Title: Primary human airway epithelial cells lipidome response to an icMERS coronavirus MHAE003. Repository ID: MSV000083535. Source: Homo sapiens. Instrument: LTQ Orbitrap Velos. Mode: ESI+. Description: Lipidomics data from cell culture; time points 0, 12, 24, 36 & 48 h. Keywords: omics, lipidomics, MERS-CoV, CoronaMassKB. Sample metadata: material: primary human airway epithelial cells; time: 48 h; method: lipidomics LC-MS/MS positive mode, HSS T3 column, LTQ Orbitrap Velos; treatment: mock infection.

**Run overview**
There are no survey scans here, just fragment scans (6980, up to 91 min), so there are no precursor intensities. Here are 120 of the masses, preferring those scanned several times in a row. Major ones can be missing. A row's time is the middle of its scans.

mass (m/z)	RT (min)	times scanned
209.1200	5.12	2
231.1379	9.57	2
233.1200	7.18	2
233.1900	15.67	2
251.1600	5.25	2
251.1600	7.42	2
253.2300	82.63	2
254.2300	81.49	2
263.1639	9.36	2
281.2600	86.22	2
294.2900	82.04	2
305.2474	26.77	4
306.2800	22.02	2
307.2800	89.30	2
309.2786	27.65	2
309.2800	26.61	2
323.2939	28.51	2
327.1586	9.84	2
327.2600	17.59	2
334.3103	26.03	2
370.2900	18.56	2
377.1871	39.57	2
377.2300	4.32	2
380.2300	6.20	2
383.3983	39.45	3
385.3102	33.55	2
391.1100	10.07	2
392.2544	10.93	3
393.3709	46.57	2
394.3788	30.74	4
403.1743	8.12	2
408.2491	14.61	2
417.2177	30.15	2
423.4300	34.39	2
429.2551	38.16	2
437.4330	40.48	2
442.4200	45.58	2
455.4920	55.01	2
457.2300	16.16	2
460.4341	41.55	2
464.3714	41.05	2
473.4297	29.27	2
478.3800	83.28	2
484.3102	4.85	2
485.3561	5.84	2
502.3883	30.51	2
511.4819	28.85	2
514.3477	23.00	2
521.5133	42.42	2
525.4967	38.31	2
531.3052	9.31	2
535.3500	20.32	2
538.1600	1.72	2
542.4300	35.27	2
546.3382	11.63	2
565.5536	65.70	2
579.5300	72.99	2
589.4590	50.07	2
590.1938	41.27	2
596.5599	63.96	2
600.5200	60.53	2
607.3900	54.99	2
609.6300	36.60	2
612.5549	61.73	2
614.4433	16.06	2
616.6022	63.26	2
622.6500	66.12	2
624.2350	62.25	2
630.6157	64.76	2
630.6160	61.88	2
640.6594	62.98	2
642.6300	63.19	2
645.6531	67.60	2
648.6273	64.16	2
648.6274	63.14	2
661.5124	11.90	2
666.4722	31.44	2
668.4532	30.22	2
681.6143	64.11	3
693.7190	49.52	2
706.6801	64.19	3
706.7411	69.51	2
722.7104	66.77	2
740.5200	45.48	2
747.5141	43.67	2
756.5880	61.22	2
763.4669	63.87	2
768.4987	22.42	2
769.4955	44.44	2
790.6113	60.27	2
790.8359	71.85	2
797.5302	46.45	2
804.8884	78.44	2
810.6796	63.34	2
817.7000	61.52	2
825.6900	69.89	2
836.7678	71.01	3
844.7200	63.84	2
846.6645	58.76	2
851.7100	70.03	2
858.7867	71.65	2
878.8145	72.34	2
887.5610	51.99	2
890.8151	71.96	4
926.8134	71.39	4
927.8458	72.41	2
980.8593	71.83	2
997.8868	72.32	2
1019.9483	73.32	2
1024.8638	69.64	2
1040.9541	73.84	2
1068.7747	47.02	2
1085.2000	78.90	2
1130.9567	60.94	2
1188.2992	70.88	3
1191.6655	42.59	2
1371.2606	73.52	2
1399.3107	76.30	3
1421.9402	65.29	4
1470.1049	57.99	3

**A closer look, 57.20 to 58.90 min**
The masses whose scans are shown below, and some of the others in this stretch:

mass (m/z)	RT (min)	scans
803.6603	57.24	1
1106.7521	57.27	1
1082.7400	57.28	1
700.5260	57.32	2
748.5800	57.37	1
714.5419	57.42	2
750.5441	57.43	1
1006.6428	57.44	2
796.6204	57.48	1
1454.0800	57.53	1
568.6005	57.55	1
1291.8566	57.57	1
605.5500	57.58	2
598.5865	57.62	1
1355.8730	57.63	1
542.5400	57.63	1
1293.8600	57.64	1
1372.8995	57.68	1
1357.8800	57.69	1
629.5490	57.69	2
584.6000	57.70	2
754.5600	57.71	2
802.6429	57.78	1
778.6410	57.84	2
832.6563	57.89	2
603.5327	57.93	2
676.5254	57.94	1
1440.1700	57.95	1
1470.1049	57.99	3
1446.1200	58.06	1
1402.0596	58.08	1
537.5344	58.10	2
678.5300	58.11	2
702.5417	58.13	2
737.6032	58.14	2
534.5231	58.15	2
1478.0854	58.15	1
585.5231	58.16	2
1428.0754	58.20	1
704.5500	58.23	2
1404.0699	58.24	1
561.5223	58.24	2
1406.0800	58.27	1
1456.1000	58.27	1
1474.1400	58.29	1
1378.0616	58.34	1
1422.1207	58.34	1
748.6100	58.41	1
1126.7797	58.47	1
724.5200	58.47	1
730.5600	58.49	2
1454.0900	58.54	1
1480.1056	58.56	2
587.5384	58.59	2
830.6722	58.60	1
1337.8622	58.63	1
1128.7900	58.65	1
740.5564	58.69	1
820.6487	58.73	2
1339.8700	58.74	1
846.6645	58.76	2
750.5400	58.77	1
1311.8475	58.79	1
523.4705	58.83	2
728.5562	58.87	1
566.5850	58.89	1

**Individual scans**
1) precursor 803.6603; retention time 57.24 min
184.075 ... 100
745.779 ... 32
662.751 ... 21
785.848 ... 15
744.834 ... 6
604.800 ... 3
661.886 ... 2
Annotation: Likely formula C45H91N2O7P ([M+H]+, ion C45H92N2O7P+).

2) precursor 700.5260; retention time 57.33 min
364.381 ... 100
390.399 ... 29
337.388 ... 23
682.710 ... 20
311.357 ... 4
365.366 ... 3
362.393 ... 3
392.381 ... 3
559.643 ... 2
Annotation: Composition C39H75NO7P+; not identified further. A better scan would help confirm this. Some main peaks are unassigned, so the spectrum may be mixed.

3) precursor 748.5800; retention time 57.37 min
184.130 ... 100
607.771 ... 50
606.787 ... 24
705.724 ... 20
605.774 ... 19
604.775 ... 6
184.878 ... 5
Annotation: Best ion formula, uncertain: C41H83NO8P+. A better scan would help confirm this. Some main peaks are unassigned, so the spectrum may be mixed.

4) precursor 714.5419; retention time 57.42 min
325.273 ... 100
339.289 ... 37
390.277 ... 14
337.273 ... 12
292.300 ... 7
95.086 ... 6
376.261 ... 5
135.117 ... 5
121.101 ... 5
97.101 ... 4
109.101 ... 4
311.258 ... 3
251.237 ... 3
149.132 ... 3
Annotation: Likely formula C40H76NO7P ([M+H]+, ion C40H77NO7P+). Class: Glycerophospholipids.
Peak assignments: 95.086 C7H11+; 97.101 C7H13+; 121.101 C9H13+; 135.117 C10H15+; 292.300 C20H38N+; 325.273 C20H37O3+; 337.273 C21H37O3+; 339.289 C21H39O3+

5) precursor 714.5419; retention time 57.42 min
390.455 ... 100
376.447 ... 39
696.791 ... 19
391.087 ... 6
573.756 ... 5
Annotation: Composition C40H77NO7P+; not identified further. A better scan would help confirm this. Some main peaks are unassigned, so the spectrum may be mixed.

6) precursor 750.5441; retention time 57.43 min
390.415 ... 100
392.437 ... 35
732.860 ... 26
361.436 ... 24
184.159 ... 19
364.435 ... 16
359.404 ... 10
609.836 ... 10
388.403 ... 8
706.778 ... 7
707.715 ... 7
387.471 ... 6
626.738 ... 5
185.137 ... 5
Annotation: Best ion formula, uncertain: C43H77NO7P+. A better scan would help confirm this. Some main peaks are unassigned, so the spectrum may be mixed.

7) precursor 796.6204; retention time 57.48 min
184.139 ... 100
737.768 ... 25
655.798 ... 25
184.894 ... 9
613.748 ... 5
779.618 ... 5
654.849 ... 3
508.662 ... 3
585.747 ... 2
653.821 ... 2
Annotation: Tentatively the lipid PC 38:2 (C46H88NO8P, [M+H-H2O]+). A better scan would help confirm this.

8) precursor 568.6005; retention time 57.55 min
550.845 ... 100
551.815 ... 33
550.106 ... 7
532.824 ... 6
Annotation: Best ion formula, uncertain: C37H78NO2+.

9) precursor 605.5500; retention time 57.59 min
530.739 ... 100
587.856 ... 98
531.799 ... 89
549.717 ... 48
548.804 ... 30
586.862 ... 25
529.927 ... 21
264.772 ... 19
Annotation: Composition C39H73O4+; not identified further. A better scan would help confirm this.

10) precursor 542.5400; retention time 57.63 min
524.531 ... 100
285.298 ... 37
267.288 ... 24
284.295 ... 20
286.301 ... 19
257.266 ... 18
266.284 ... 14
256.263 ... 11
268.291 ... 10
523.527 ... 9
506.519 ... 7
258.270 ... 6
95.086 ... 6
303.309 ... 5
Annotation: Neutral losses: H2O to 524.531. Low-mass fragments fit 95.086 C7H11+.

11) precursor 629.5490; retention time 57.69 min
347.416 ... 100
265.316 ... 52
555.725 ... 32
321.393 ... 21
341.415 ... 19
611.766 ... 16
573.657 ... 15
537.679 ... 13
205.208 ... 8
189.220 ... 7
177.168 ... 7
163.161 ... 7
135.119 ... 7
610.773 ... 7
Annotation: Best ion formula, uncertain: C41H73O4+.

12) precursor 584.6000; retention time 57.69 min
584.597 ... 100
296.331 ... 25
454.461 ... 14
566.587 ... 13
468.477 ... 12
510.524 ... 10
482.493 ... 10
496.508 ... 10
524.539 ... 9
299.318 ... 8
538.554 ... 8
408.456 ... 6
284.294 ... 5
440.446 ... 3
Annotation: Best ion formula, uncertain: C37H78NO3+.
Peak assignments: 284.294 C18H38NO+; 296.331 C20H42N+; 408.456 C28H58N+; 440.446 C28H58NO2+; 454.461 C29H60NO2+; 468.477 C30H62NO2+; 482.493 C31H64NO2+; 496.508 C32H66NO2+; 510.524 C33H68NO2+; 524.539 C34H70NO2+; 538.554 C35H72NO2+; 566.587 C37H76NO2+; 584.597 C37H78NO3+ (precursor)

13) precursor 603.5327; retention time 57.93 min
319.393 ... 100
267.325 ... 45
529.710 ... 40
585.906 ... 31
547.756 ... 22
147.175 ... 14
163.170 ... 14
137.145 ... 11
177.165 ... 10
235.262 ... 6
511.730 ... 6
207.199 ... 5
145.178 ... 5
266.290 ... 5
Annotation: Composition C39H71O4+; not identified further. A better scan would help confirm this.

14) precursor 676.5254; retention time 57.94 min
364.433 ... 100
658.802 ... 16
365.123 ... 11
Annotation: Best ion formula, uncertain: C37H75NO7P+. A better scan would help confirm this. Some main peaks are unassigned, so the spectrum may be mixed.

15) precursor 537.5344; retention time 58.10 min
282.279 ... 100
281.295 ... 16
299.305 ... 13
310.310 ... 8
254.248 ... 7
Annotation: Tentatively N-[2-(hexadecanoylamino)ethyl]hexadecanamide, CCCCCCCCCCCCCCCC(=O)NCCNC(=O)CCCCCCCCCCCCCCC or a related isomer (C34H68N2O2, [M+H]+).
Peak assignments: 254.248 C16H32NO+; 281.295 C18H37N2+; 282.279 C18H36NO+; 299.305 C18H39N2O+; 310.310 C20H40NO+

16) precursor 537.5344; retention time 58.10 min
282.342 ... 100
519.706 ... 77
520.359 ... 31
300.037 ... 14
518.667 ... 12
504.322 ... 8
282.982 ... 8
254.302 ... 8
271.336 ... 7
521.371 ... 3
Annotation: Composition C34H69N2O2+; not identified further. A better scan would help confirm this. Some main peaks are unassigned, so the spectrum may be mixed.

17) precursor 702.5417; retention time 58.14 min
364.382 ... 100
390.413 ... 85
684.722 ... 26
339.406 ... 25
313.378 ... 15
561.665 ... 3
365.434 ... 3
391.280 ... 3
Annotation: Composition C39H77NO7P+; not identified further. A better scan would help confirm this. Some main peaks are unassigned, so the spectrum may be mixed.

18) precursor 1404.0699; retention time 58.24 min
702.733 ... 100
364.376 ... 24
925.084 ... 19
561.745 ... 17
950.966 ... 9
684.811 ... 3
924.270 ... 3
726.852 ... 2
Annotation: Composition C78H153N2O14P2+; not identified further. This ion alone may not settle the call. Some main peaks are unassigned, so the spectrum may be mixed.

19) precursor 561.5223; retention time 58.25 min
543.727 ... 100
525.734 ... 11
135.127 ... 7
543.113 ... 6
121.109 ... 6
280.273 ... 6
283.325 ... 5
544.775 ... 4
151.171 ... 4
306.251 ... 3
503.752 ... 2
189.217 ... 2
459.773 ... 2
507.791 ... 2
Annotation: Best ion formula, uncertain: C37H69O3+. A better scan would help confirm this. Some main peaks are unassigned, so the spectrum may be mixed.

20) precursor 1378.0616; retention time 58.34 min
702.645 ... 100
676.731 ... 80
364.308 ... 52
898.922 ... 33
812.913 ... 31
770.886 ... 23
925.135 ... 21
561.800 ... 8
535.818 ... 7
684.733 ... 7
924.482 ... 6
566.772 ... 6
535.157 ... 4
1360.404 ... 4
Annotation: Best ion formula, uncertain: C74H152N2NaO14P2+. This ion alone may not settle the call. Some main peaks are unassigned, so the spectrum may be mixed.

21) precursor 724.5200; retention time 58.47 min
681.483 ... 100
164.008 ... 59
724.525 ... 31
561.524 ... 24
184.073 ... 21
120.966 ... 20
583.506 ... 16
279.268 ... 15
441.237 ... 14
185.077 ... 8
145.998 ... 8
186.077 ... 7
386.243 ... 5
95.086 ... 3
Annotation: Best ion formula, uncertain: C39H76NNaO7P+. A better scan would help confirm this.
Peak assignments: 145.998 C2H6NNaO3P+; 164.008 C2H8NNaO4P+; 279.268 C19H35O+; 441.237 C21H39NaO6P+; 583.506 C37H68NaO3+; 681.483 C37H71NaO7P+; 724.525 C39H76NNaO7P+ (precursor)

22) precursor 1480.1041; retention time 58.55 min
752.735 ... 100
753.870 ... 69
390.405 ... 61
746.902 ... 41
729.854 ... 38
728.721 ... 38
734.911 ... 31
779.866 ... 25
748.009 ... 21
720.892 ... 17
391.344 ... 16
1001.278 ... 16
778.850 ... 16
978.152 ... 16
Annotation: Best ion formula, uncertain: C84H157N2O14P2+. This ion alone may not settle the call. Some main peaks are unassigned, so the spectrum may be mixed.

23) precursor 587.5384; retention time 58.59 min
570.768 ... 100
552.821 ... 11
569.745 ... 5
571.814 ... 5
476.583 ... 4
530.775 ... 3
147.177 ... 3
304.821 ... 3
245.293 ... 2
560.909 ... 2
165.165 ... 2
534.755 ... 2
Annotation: Best ion formula, uncertain: C39H71O3+. A better scan would help confirm this. Some main peaks are unassigned, so the spectrum may be mixed.

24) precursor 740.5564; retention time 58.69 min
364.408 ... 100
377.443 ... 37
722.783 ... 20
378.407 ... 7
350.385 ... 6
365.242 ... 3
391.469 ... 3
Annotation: Tentatively the lipid PC 34:2 (C42H80NO8P, [M+H-H2O]+). A better scan would help confirm this.
Peak assignments: 378.407 C26H52N+

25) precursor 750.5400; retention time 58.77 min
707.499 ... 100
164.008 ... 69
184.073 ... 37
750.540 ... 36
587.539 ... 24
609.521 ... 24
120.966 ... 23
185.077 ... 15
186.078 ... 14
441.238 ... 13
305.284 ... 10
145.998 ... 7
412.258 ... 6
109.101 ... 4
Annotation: Best ion formula, uncertain: C41H78NNaO7P+. A better scan would help confirm this.
Peak assignments: 109.101 C8H13+; 145.998 C2H6NNaO3P+; 164.008 C2H8NNaO4P+; 305.284 C21H37O+; 609.521 C39H70NaO3+; 707.499 C39H73NaO7P+; 750.540 C41H78NNaO7P+ (precursor)

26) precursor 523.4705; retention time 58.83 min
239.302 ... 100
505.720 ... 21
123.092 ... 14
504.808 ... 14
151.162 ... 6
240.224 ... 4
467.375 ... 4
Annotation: Composition C33H63O4+; not identified further. A better scan would help confirm this.

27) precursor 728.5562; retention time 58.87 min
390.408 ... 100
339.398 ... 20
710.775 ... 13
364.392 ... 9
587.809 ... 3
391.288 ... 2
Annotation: Tentatively the lipid PE 36:1 (C41H80NO8P, [M+H-H2O]+).
Peak assignments: 339.398 C24H51+; 364.392 C25H50N+; 390.408 C27H52N+

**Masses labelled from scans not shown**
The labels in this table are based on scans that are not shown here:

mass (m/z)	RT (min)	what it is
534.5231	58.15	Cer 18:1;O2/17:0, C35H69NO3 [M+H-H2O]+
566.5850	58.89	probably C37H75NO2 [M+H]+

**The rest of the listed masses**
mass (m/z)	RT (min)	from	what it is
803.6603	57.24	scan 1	probably C45H91N2O7P [M+H]+
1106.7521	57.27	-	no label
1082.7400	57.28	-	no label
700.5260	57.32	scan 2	probably C39H75NO7P+ (the spectrum may be mixed)
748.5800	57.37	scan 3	tentatively C41H83NO8P+ (the spectrum may be mixed)
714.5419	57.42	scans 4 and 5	probably C40H76NO7P [M+H]+
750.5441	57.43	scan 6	tentatively C43H77NO7P+ (the spectrum may be mixed)
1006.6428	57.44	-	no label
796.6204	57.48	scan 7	tentatively PC 38:2, C46H88NO8P [M+H-H2O]+
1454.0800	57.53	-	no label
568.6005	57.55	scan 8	tentatively C37H78NO2+
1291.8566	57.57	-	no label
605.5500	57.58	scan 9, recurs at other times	probably C39H73O4+ (perhaps background, or a peak's tail)
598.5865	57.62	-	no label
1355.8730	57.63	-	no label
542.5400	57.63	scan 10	no label
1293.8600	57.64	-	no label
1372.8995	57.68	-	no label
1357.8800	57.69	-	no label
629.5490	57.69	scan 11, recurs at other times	tentatively C41H73O4+ (perhaps background, or a peak's tail)
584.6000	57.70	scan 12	tentatively C37H78NO3+
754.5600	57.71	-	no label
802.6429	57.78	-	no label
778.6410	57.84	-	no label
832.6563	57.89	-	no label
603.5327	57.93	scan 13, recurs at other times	probably C39H71O4+ (perhaps background, or a peak's tail)
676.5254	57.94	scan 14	tentatively C37H75NO7P+ (the spectrum may be mixed)
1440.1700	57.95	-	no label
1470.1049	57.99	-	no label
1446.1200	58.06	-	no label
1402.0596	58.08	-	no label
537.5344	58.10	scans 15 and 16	tentatively N-[2-(hexadecanoylamino)ethyl]hexadecanamide or an isomer, C34H68N2O2 [M+H]+, usually a lab contaminant
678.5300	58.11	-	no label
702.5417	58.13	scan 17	probably C39H77NO7P+ (the spectrum may be mixed)
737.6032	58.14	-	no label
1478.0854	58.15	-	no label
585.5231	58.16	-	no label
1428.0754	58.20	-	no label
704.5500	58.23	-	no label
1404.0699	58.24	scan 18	probably C78H153N2O14P2+ (the spectrum may be mixed)
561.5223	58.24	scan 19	tentatively C37H69O3+ (the spectrum may be mixed)
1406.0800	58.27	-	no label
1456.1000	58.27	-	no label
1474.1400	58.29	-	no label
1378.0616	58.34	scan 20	tentatively C74H152N2NaO14P2+ (the spectrum may be mixed)
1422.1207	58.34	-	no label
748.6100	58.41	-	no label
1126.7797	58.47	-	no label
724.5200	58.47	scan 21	tentatively C39H76NNaO7P+
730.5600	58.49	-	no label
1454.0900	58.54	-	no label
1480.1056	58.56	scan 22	tentatively C84H157N2O14P2+ (the spectrum may be mixed)
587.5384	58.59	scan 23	tentatively C39H71O3+ (the spectrum may be mixed)
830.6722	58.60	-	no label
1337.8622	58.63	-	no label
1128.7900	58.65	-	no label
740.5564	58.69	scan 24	tentatively PC 34:2, C42H80NO8P [M+H-H2O]+
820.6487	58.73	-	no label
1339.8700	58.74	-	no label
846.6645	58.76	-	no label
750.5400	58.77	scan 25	tentatively C41H78NNaO7P+
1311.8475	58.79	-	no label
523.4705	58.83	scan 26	probably C33H63O4+
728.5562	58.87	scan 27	tentatively PE 36:1, C41H80NO8P [M+H-H2O]+